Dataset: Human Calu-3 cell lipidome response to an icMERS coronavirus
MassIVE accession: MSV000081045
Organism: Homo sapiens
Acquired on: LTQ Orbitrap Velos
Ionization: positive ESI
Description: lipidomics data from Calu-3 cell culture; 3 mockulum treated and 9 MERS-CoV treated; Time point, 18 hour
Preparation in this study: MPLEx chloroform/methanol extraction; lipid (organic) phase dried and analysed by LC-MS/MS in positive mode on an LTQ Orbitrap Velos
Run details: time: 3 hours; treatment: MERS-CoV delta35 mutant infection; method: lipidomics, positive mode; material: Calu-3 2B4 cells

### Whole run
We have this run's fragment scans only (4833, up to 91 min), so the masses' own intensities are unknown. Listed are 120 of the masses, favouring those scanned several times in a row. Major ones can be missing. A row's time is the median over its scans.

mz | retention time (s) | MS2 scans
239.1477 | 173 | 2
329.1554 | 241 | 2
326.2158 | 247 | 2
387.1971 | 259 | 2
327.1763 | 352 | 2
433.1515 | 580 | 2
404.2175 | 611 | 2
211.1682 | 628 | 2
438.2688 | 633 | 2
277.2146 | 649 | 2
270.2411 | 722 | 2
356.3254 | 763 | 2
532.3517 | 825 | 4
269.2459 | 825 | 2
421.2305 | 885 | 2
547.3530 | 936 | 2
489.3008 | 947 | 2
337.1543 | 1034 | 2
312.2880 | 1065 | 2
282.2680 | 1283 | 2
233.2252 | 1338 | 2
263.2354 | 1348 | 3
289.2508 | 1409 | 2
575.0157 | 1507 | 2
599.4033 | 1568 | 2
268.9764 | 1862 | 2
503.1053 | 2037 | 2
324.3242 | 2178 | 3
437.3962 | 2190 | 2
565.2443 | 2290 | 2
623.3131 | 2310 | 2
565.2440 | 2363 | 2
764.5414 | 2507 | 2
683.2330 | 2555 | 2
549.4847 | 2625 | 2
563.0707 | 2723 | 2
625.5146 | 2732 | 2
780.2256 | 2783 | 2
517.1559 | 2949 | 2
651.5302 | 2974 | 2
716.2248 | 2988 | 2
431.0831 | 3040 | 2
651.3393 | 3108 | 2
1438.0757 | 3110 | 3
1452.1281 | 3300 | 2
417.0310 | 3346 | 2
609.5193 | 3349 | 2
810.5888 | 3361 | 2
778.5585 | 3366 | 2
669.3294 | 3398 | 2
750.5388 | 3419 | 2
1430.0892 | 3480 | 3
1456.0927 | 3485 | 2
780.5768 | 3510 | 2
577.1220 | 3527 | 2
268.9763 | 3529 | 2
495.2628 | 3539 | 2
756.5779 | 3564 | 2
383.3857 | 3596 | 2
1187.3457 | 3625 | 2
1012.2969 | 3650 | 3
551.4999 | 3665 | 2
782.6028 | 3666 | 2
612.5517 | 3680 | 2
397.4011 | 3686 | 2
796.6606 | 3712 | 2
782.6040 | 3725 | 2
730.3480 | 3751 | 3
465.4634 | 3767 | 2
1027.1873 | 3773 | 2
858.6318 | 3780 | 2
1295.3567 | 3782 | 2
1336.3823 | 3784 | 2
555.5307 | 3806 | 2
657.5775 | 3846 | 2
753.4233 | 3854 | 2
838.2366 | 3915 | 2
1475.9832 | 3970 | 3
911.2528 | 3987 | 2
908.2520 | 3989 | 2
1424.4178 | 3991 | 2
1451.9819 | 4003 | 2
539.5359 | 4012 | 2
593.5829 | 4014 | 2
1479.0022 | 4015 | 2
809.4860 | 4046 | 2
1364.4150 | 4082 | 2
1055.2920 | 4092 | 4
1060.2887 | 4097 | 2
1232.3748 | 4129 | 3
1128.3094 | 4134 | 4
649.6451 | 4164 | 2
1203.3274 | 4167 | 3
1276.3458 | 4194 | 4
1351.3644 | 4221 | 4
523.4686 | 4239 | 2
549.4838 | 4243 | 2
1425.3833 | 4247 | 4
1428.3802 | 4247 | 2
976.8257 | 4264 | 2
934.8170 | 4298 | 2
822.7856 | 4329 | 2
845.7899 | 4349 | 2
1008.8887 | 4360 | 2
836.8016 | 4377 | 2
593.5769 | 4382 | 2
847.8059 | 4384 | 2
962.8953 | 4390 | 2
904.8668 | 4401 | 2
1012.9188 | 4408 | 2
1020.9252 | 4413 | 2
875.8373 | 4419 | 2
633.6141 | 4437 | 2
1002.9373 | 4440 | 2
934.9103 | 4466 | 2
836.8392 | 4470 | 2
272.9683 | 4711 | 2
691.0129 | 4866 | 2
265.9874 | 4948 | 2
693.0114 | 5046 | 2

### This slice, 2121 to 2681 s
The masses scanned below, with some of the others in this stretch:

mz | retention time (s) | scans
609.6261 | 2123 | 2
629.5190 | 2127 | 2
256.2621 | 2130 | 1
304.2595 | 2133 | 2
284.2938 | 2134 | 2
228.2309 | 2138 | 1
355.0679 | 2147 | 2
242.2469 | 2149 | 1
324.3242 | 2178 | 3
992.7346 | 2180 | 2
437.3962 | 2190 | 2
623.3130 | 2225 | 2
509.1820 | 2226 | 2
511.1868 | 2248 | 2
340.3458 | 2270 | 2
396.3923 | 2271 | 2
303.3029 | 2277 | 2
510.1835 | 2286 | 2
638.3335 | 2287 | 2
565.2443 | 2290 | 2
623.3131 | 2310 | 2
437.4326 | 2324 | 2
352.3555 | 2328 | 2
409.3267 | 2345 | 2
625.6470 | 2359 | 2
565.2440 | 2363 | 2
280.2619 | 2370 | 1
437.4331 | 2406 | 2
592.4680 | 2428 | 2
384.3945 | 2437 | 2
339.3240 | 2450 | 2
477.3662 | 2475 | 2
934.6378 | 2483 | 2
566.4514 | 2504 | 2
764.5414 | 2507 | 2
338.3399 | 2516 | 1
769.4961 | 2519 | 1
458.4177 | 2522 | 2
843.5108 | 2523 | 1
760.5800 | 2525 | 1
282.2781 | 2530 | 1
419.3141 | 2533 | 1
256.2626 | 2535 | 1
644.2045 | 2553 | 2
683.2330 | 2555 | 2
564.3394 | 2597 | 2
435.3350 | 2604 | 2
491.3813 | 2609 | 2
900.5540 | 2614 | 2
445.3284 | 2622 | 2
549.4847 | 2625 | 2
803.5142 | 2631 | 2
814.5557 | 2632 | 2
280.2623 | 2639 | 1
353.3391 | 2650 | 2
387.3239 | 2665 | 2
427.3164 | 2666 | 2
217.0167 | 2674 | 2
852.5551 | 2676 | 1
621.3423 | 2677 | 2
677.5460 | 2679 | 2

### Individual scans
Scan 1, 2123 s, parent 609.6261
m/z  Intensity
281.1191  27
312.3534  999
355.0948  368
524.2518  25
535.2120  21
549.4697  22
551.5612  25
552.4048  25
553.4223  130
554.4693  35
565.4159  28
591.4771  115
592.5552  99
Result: Likely siloxane background ion. This scan alone may not settle the call. Estimated probability 0.93.

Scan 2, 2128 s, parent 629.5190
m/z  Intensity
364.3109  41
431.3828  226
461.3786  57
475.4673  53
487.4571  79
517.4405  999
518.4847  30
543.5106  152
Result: Tentative formulas, best first: C39H69N2O4+, score 0.08. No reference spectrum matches.

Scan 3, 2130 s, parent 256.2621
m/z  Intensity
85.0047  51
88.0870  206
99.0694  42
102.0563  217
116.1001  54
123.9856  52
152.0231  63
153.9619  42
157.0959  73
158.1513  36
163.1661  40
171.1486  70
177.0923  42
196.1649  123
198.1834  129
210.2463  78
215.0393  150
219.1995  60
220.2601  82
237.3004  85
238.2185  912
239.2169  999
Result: Best ion formula, uncertain: C16H34NO+. This scan alone may not settle the call. Some main peaks are unassigned, so the spectrum may be mixed.

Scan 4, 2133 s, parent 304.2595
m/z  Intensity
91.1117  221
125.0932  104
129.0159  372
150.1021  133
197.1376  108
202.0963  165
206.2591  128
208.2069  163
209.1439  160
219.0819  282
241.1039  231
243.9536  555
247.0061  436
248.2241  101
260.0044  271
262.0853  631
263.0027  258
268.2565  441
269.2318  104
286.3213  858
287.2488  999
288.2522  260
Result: Composition C18H35NNaO+; not identified further. Another ion of the same compound would help confirm this. Some main peaks are unassigned, so the spectrum may be mixed.

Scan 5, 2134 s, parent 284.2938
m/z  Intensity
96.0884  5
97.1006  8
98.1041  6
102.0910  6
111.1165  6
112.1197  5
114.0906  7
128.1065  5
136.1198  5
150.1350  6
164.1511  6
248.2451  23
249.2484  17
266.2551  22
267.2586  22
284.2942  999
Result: Best ion formula, uncertain: C18H38NO+.

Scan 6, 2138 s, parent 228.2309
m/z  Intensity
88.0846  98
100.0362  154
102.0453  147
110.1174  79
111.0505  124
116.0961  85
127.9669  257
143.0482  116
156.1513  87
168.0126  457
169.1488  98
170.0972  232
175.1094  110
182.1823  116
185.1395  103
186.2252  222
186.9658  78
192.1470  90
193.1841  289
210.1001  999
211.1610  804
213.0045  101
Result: Best ion formula, uncertain: C14H30NO+. This scan alone may not settle the call. Some main peaks are unassigned, so the spectrum may be mixed.

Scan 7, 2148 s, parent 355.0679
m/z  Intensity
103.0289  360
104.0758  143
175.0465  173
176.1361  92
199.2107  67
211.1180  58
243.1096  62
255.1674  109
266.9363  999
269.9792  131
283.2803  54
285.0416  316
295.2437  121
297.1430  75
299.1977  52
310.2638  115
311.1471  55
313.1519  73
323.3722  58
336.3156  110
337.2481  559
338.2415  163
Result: Likely siloxane background ion. This scan alone may not settle the call. Estimated probability 0.93.

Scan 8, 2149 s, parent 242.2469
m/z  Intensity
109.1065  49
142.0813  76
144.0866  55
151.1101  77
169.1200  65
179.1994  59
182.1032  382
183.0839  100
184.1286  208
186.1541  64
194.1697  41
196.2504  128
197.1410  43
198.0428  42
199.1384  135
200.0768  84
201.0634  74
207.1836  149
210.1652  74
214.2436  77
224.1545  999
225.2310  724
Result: Best ion formula, uncertain: C15H32NO+. This scan alone may not settle the call. Some main peaks are unassigned, so the spectrum may be mixed.

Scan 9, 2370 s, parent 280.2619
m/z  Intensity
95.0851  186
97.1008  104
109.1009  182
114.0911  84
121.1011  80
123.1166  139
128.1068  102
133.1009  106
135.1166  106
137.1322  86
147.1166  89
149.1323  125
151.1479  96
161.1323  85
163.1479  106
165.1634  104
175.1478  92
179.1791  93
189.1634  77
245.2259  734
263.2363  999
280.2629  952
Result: Probably FA 18:2 amide, C18H33NO, as [M+H]+. Estimated probability 0.77.
Assigned peaks:
  95.0851 C7H11+
  97.1008 C7H13+
  109.1009 C8H13+
  114.0911 C6H12NO+
  121.1011 C9H13+
  123.1166 C9H15+
  128.1068 C7H14NO+
  133.1009 C10H13+
  135.1166 C10H15+
  137.1322 C10H17+
  147.1166 C11H15+
  149.1323 C11H17+
  151.1479 C11H19+
  163.1479 C12H19+
  165.1634 C12H21+
  179.1791 C13H23+
  245.2259 C18H29+ (H2O + NH3 lost)
  263.2363 C18H31O+ (NH3 lost)
  280.2629 precursor

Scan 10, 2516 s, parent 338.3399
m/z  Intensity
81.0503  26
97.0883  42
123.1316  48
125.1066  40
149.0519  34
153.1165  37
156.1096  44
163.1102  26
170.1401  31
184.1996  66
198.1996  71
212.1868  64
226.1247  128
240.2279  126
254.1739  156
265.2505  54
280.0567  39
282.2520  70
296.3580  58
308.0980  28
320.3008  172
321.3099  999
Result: Composition C22H44NO+; not identified further. This scan alone may not settle the call.

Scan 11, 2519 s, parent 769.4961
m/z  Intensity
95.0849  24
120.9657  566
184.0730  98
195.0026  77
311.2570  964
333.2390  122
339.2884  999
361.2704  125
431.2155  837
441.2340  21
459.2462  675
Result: Best ion formula, uncertain: C40H75NaO10P+. Estimated probability 0.69.
Assigned peaks:
  195.0026 C3H9NaO6P+
  311.2570 C19H35O3+
  333.2390 C19H34NaO3+
  339.2884 C21H39O3+
  361.2704 C21H38NaO3+
  431.2155 C19H37NaO7P+
  459.2462 C21H41NaO7P+

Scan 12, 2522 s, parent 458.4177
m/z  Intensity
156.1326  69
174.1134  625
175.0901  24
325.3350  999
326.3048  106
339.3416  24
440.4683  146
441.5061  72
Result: Composition C27H56NO4+; not identified further. This scan alone may not settle the call.

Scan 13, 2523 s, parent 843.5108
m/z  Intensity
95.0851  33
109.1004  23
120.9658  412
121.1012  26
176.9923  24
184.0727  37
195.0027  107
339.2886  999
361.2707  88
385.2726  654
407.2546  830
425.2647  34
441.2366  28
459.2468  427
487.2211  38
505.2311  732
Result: Best ion formula, uncertain: C46H77NaO10P+.
Assigned peaks:
  195.0027 C3H9NaO6P+
  339.2886 C21H39O3+
  361.2707 C21H38NaO3+
  385.2726 C25H37O3+
  459.2468 C21H41NaO7P+
  505.2311 C25H39NaO7P+

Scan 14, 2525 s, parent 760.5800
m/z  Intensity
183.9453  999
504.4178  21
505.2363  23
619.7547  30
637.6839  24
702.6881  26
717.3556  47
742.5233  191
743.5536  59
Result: Composition C42H83NO8P+; not identified further. This scan alone may not settle the call. Some main peaks are unassigned, so the spectrum may be mixed.

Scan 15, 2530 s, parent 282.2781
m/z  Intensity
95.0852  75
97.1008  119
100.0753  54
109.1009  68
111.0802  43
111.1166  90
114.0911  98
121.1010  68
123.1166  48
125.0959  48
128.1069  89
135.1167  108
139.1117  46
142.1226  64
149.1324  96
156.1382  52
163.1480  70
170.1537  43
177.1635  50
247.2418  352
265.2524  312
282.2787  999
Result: A weak lead: FA 18:1 amide, C18H35NO, [M+H]+. Estimated probability 0.61.
Assigned peaks:
  95.0852 C7H11+
  97.1008 C7H13+
  100.0753 C5H10NO+
  109.1009 C8H13+
  111.0802 C7H11O+
  111.1166 C8H15+
  114.0911 C6H12NO+
  121.1010 C9H13+
  123.1166 C9H15+
  125.0959 C8H13O+
  128.1069 C7H14NO+
  135.1167 C10H15+
  139.1117 C9H15O+
  142.1226 C8H16NO+
  149.1324 C11H17+
  156.1382 C9H18NO+
  170.1537 C10H20NO+
  247.2418 C18H31+ (H2O + NH3 lost)
  265.2524 C18H33O+ (NH3 lost)
  282.2787 precursor

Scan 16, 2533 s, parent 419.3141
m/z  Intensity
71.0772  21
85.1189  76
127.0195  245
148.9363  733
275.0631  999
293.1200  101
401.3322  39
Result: Composition C26H43O4+; not identified further. This scan alone may not settle the call. Some main peaks are unassigned, so the spectrum may be mixed.

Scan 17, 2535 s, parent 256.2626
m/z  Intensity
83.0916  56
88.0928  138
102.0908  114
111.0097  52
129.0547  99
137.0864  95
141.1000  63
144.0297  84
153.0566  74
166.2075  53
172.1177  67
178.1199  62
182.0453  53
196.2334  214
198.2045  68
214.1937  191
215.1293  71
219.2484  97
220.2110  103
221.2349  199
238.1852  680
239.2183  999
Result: Best ion formula, uncertain: C16H34NO+. This scan alone may not settle the call. Some main peaks are unassigned, so the spectrum may be mixed.

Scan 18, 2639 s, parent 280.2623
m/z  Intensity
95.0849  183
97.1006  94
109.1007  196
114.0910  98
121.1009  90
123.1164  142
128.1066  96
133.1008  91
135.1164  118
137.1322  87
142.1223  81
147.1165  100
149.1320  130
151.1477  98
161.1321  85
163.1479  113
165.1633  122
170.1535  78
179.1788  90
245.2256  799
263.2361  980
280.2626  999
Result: Probably FA 18:2 amide, C18H33NO, as [M+H]+. Estimated probability 0.75.
Assigned peaks:
  95.0849 C7H11+
  97.1006 C7H13+
  109.1007 C8H13+
  114.0910 C6H12NO+
  121.1009 C9H13+
  123.1164 C9H15+
  128.1066 C7H14NO+
  133.1008 C10H13+
  135.1164 C10H15+
  137.1322 C10H17+
  142.1223 C8H16NO+
  147.1165 C11H15+
  149.1320 C11H17+
  151.1477 C11H19+
  163.1479 C12H19+
  165.1633 C12H21+
  170.1535 C10H20NO+
  179.1788 C13H23+
  245.2256 C18H29+ (H2O + NH3 lost)
  263.2361 C18H31O+ (NH3 lost)
  280.2626 precursor

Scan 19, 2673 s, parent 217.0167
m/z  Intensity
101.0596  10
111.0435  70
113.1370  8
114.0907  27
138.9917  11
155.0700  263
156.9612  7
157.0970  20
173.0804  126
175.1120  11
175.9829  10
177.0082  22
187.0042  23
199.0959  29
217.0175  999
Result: Low-mass fragments fit 111.0435 C6H7O2+. No formula scored well. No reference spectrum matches.

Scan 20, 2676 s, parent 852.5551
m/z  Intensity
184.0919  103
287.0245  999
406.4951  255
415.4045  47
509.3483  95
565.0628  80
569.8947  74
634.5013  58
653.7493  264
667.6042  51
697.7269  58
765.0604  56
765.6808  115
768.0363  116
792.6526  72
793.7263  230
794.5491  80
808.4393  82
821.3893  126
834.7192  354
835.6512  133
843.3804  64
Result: Best ion formula, uncertain: C43H83NO13P+. Another ion of the same compound would help confirm this. Some main peaks are unassigned, so the spectrum may be mixed.

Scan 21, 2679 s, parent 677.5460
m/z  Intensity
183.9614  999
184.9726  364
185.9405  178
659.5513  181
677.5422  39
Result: Likely inorganic or metal-containing ion. Estimated probability 0.80.

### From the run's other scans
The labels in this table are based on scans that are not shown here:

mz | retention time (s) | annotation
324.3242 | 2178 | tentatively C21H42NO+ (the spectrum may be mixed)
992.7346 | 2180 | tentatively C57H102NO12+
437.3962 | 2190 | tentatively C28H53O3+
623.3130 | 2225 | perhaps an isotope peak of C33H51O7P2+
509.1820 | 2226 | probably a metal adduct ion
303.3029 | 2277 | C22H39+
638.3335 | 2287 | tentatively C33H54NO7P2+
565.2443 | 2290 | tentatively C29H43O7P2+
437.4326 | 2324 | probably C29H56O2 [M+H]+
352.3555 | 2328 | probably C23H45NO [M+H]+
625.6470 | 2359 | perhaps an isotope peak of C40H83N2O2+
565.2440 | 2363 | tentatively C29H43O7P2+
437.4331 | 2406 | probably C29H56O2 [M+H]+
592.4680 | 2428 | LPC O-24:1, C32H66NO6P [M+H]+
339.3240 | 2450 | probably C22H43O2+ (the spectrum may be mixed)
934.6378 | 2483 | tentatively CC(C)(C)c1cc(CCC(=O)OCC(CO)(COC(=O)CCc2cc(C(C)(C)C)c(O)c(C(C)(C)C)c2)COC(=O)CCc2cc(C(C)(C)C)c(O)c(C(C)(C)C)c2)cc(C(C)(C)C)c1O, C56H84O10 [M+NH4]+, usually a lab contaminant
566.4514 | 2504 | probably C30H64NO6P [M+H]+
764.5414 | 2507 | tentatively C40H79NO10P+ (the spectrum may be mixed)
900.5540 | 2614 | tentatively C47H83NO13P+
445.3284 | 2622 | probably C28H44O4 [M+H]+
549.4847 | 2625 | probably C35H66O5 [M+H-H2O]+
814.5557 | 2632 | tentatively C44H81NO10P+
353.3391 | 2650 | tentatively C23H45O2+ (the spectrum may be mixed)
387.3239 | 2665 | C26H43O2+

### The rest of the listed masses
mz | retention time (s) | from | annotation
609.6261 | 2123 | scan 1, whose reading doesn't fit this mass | unknown
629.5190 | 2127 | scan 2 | unknown
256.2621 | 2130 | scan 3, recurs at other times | tentatively C16H34NO+ (the spectrum may be mixed) (perhaps background, or a peak's tail)
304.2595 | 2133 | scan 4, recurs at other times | probably C18H35NNaO+ (the spectrum may be mixed) (perhaps background, or a peak's tail)
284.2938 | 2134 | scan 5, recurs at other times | tentatively C18H38NO+ (perhaps background, or a peak's tail)
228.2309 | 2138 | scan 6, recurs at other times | tentatively C14H30NO+ (the spectrum may be mixed) (perhaps background, or a peak's tail)
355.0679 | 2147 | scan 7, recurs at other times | probably a siloxane background ion (perhaps background, or a peak's tail)
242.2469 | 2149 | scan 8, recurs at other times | tentatively C15H32NO+ (the spectrum may be mixed) (perhaps background, or a peak's tail)
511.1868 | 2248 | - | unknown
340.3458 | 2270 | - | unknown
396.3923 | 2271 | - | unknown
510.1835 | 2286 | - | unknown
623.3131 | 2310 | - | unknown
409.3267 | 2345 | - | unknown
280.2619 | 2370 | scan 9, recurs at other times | likely FA 18:2 amide, C18H33NO [M+H]+ (perhaps background, or a peak's tail)
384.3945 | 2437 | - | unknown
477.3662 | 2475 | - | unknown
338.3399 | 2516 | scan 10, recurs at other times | probably C22H44NO+ (perhaps background, or a peak's tail)
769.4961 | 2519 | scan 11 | tentatively C40H75NaO10P+
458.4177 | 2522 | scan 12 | probably C27H56NO4+
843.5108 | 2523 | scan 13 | tentatively C46H77NaO10P+
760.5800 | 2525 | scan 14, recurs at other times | probably C42H83NO8P+ (the spectrum may be mixed) (perhaps background, or a peak's tail)
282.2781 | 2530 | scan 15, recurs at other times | tentatively FA 18:1 amide, C18H35NO [M+H]+, usually a lab contaminant (perhaps background, or a peak's tail)
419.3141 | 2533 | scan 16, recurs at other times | probably C26H43O4+ (the spectrum may be mixed) (perhaps background, or a peak's tail)
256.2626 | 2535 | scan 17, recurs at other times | tentatively C16H34NO+ (the spectrum may be mixed) (perhaps background, or a peak's tail)
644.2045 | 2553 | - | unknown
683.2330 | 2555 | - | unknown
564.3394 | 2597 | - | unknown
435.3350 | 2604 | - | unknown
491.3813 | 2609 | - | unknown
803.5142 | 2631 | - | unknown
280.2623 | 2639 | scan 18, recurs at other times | likely FA 18:2 amide, C18H33NO [M+H]+ (perhaps background, or a peak's tail)
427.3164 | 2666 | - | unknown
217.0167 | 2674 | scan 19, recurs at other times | unknown (perhaps background, or a peak's tail)
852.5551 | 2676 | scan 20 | tentatively C43H83NO13P+ (the spectrum may be mixed)
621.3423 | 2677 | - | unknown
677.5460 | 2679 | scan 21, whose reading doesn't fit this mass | unknown